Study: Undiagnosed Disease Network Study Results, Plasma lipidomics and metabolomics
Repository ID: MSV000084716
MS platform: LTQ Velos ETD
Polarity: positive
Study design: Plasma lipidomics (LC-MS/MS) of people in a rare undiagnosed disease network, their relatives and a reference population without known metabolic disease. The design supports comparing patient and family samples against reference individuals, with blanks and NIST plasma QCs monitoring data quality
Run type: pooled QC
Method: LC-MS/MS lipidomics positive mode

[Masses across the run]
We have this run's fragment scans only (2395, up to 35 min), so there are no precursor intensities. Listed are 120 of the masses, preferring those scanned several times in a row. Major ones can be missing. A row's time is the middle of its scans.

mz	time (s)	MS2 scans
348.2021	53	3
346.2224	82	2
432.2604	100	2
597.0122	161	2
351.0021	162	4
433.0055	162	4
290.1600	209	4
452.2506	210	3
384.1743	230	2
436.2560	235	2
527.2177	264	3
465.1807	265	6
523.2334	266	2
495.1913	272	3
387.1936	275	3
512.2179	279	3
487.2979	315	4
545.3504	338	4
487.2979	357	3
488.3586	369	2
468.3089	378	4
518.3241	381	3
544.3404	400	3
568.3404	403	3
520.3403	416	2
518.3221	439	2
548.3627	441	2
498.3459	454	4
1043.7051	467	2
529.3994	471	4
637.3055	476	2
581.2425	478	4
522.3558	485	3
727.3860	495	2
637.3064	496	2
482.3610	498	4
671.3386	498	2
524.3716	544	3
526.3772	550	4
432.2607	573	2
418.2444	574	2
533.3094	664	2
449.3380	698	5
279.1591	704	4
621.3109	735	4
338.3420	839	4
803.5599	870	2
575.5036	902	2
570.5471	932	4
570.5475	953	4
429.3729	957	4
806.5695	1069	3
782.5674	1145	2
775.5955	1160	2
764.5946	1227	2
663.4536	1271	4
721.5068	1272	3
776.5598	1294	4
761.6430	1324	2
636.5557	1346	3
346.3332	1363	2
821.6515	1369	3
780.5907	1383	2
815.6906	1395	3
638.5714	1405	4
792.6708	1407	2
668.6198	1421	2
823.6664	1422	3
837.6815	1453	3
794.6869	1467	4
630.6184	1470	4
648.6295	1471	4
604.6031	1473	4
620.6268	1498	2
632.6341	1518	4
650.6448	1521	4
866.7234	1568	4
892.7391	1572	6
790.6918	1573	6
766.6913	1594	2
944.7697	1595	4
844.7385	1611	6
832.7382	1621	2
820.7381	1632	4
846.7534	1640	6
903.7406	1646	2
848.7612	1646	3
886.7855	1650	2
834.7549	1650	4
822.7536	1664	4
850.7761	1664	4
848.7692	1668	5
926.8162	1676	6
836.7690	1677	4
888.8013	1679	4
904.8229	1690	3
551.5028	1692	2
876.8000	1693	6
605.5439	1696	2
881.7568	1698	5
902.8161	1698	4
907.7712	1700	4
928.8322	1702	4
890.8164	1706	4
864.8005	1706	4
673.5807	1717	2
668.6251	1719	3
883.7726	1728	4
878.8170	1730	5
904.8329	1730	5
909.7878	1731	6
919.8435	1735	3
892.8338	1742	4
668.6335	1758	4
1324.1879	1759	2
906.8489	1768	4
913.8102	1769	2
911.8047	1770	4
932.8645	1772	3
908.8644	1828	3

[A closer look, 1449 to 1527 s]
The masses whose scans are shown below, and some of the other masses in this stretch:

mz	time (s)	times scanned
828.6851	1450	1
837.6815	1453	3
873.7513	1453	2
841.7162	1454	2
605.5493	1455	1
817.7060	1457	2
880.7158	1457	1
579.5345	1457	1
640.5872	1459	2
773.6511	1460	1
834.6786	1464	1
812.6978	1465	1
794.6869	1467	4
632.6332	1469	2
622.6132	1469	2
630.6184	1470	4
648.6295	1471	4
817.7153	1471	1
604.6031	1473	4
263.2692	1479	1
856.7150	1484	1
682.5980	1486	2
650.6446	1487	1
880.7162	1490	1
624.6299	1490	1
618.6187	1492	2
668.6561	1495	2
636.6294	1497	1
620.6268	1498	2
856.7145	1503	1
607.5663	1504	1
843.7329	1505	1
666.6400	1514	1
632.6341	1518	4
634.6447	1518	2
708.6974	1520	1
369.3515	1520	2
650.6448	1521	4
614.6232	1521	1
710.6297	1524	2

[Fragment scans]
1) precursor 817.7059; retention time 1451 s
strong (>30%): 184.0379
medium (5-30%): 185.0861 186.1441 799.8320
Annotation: A weak lead: SM 42:1;O2, C47H95N2O6P, [M+H]+. What was isolated is the M+2 isotope of that ion.

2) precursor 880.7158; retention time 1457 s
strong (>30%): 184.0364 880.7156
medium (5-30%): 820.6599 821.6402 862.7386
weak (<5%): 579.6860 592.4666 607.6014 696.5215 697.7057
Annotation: Probably PC O-44:4, C52H98NO7P, as [M+H]+. A better scan would help confirm this.
Annotated peaks: 880.7156 = precursor | 821.6402 = C49H90O7P+ | 820.6599 = C49H91NO6P+ | 697.7057 = C45H93O4+ | 184.0364 = C4H11NO5P+

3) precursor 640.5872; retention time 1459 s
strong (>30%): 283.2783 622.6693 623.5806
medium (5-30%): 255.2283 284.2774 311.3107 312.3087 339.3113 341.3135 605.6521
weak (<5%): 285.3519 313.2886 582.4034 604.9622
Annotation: Ion formula probably C39H78NO5+. A better scan would help confirm this. Much of the strong signal is not assigned to this ion.

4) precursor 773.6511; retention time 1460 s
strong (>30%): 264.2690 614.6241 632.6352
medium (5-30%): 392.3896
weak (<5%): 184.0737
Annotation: Probably PE-Cer 42:1;O2, C44H89N2O6P, as [M+H]+.
Annotated peaks: 632.6352 = C42H82NO2+ | 614.6241 = C42H80NO+ | 392.3896 = C26H50NO+ | 264.2690 = C18H34N+ | 184.0737 = C5H15NO4P+

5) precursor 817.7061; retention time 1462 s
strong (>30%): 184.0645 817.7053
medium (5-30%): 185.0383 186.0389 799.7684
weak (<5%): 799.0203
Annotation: A weak lead: SM 42:1;O2, C47H95N2O6P, [M+H]+. What was isolated is the M+2 isotope of that ion.

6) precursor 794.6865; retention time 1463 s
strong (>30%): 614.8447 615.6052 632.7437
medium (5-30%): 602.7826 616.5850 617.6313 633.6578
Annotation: The ion is C48H92NO7+. A better scan would help confirm this. Much of the strong signal is not assigned to this ion.

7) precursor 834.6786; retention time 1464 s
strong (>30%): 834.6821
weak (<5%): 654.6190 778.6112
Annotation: Lipid HexCer 42:1;O2 (C48H93NO8, [M+Na]+); chains and positions are not fixed. This ion alone may not settle the call.
Annotated peaks: 834.6821 = precursor | 654.6190 = C42H81NNaO2+

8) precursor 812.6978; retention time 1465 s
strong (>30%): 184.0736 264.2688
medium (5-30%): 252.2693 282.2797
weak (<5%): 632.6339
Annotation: Appears at about the same time as scan 7, and the two masses fit one molecule, C48H93NO8, as [M+Na]+ there and [M+H]+ here. Lipid: HexCer 18:1;O2/24:0 (C48H93NO8, [M+H]+).
Annotated peaks: 632.6339 = C42H82NO2+ | 282.2797 = C18H36NO+ | 264.2688 = C18H34N+ | 252.2693 = C17H34N+

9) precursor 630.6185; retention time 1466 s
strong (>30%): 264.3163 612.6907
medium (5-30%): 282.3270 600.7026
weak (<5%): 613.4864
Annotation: The ion is C42H80NO2+. A better scan would help confirm this. Much of the strong signal is not assigned to this ion.

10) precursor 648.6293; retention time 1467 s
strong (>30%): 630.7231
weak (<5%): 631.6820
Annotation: Ion formula probably C42H82NO3+. Much of the strong signal is not assigned to this ion.

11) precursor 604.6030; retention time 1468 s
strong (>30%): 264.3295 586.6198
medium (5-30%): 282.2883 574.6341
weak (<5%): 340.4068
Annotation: The ion is C40H78NO2+. A better scan would help confirm this. Much of the strong signal is not assigned to this ion.

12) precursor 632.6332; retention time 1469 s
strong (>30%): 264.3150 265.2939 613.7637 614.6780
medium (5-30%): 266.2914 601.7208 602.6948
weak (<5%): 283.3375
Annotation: Likely inorganic or metal-containing ion.

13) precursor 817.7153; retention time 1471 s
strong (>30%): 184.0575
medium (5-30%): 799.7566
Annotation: Ion formula probably C47H98N2O6P+. A better scan would help confirm this. Much of the strong signal is not assigned to this ion.

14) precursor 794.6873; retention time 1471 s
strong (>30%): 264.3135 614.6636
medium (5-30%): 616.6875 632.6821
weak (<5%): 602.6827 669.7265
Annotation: Ion formula probably C48H92NO7+.

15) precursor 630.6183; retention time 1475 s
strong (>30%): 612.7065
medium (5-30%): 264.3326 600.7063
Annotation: The ion is C42H80NO2+. A better scan would help confirm this. Much of the strong signal is not assigned to this ion.

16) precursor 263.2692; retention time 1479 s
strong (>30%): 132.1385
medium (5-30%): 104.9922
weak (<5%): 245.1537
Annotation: Ion formula probably C14H35N2O2+.
Annotated peaks: 132.1385 = C7H18NO+

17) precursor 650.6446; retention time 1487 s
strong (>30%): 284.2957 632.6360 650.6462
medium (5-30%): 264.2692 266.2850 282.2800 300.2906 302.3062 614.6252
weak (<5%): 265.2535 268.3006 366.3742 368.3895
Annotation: A weak lead: Cer 42:1;O2, C42H83NO3, [M+H]+.
Annotated peaks: 650.6462 = precursor | 632.6360 = C42H82NO2+ | 614.6252 = C42H80NO+ | 302.3062 = C18H40NO2+ | 300.2906 = C18H38NO2+ | 284.2957 = C18H38NO+ | 282.2800 = C18H36NO+ | 266.2850 = C18H36N+ | 264.2692 = C18H34N+

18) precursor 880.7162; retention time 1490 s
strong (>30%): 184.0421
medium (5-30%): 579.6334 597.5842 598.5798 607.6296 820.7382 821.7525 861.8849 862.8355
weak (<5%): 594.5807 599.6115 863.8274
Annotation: Ion formula probably C52H99NO7P+. A better scan would help confirm this.

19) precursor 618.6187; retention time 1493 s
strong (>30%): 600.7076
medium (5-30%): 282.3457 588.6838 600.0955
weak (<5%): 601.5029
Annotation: The ion is C41H80NO2+. A better scan would help confirm this. Much of the strong signal is not assigned to this ion.

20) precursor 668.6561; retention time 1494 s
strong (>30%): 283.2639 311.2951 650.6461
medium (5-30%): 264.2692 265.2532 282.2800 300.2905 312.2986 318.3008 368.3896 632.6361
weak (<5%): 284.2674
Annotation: Probably Cer 42:0;O3, C42H85NO4, as [M+H]+.
Annotated peaks: 650.6461 = C42H84NO3+ | 632.6361 = C42H82NO2+ | 368.3896 = C24H50NO+ | 318.3008 = C18H40NO3+ | 311.2951 = C20H39O2+ | 300.2905 = C18H38NO2+ | 283.2639 = C18H35O2+ | 282.2800 = C18H36NO+ | 265.2532 = C18H33O+ | 264.2692 = C18H34N+

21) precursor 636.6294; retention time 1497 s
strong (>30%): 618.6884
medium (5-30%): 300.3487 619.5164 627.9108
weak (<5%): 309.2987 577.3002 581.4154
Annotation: Ion formula probably C41H82NO3+. A better scan would help confirm this. Much of the strong signal is not assigned to this ion.

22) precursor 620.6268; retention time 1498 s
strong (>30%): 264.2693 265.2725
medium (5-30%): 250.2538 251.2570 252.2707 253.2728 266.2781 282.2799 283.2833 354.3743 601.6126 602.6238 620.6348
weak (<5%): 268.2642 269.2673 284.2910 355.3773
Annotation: Ion formula probably C41H80NO2+. What was isolated is the M+2 isotope of that ion.

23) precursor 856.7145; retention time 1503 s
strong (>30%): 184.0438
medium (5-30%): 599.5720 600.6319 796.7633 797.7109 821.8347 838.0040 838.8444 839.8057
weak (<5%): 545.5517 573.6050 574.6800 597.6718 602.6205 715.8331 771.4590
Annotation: Ion formula probably C50H99NO7P+. A better scan would help confirm this.

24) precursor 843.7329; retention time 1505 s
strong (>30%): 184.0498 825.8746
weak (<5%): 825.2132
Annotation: A weak lead: SM 44:1;O2, C49H100N2O6P, [M]+. A better scan would help confirm this.

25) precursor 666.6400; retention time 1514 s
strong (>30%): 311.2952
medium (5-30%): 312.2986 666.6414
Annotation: Ion formula probably C42H84NO4+.
Annotated peaks: 666.6414 = precursor | 311.2952 = C20H39O2+

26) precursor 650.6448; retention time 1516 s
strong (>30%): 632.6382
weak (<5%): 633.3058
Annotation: The ion is C42H84NO3+.

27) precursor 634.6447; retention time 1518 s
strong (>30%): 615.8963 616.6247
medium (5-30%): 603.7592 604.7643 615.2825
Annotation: Likely inorganic or metal-containing ion.

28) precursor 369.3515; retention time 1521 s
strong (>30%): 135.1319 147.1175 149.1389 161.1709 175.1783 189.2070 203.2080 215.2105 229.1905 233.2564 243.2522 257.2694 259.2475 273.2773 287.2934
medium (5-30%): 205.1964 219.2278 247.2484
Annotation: The ion is C27H45+. A better scan would help confirm this. Much of the strong signal is not assigned to this ion.

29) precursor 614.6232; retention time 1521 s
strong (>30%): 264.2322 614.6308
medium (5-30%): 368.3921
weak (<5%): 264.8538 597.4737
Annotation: Ranked ion formulas (unconfirmed): C42H80NO+, score 0.43.

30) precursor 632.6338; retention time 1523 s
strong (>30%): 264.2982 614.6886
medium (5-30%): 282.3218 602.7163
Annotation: Ion formula probably C42H82NO2+. A better scan would help confirm this. Much of the strong signal is not assigned to this ion.

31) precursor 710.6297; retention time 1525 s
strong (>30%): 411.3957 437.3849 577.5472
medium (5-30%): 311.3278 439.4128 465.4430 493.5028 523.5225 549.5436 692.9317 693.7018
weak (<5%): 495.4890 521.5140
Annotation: The ion is C43H84NO6+. A better scan would help confirm this.

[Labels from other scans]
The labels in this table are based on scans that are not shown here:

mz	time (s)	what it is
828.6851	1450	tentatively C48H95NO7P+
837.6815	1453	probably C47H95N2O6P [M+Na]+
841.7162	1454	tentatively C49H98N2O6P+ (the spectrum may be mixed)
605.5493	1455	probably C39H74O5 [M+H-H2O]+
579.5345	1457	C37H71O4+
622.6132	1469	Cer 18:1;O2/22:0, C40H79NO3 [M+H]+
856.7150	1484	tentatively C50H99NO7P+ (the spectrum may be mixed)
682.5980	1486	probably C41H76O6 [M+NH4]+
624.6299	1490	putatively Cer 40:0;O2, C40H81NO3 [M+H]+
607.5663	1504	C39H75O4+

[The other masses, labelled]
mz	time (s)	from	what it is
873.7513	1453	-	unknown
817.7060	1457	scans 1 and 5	perhaps an isotope peak of C47H96N2O6P+
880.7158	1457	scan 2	likely PC O-44:4, C52H98NO7P [M+H]+
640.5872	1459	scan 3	tentatively C39H78NO5+ (the spectrum may be mixed)
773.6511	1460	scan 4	likely PE-Cer 42:1;O2, C44H89N2O6P [M+H]+
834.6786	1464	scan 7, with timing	probably [M+Na]+ of the molecule that gives 812.6978 (HexCer 18:1;O2/24:0)
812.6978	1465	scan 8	HexCer 18:1;O2/24:0, C48H93NO8 [M+H]+
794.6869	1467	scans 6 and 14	probably C48H92NO7+ (the spectrum may be mixed)
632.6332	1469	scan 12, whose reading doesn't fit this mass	unknown
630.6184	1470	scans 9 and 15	probably C42H80NO2+ (the spectrum may be mixed)
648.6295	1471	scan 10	tentatively C42H82NO3+ (the spectrum may be mixed)
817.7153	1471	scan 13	tentatively C47H98N2O6P+ (the spectrum may be mixed)
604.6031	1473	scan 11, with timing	probably [M+H-H2O]+ of the molecule that gives 622.6132 (Cer 18:1;O2/22:0)
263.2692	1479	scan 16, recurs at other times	tentatively C14H35N2O2+ (perhaps background, or a peak's tail)
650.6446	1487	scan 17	tentatively Cer 42:1;O2, C42H83NO3 [M+H]+
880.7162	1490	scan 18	tentatively C52H99NO7P+
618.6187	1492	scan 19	probably C41H80NO2+ (the spectrum may be mixed)
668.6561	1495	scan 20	likely Cer 42:0;O3, C42H85NO4 [M+H]+
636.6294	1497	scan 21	tentatively C41H82NO3+ (the spectrum may be mixed)
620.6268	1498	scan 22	perhaps an isotope peak of C41H80NO2+
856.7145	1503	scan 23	tentatively C50H99NO7P+
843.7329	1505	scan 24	tentatively SM 44:1;O2, C49H100N2O6P [M]+
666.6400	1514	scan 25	tentatively C42H84NO4+
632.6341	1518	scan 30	tentatively C42H82NO2+ (the spectrum may be mixed)
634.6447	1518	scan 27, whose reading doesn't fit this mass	unknown
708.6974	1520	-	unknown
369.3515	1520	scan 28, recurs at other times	probably C27H45+ (the spectrum may be mixed) (perhaps background, or a peak's tail)
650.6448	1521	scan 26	probably C42H84NO3+
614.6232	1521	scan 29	unknown
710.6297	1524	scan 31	probably C43H84NO6+

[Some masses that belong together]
- At 1465 s, 2 masses probably come from one molecule, HexCer 18:1;O2/24:0 (C48H93NO8): 812.6978 [M+H]+ and 834.6786 [M+Na]+.
- At 1469 s, 2 masses probably come from one molecule, Cer 18:1;O2/22:0 (C40H79NO3): 622.6132 [M+H]+ and 604.6031 [M+H-H2O]+.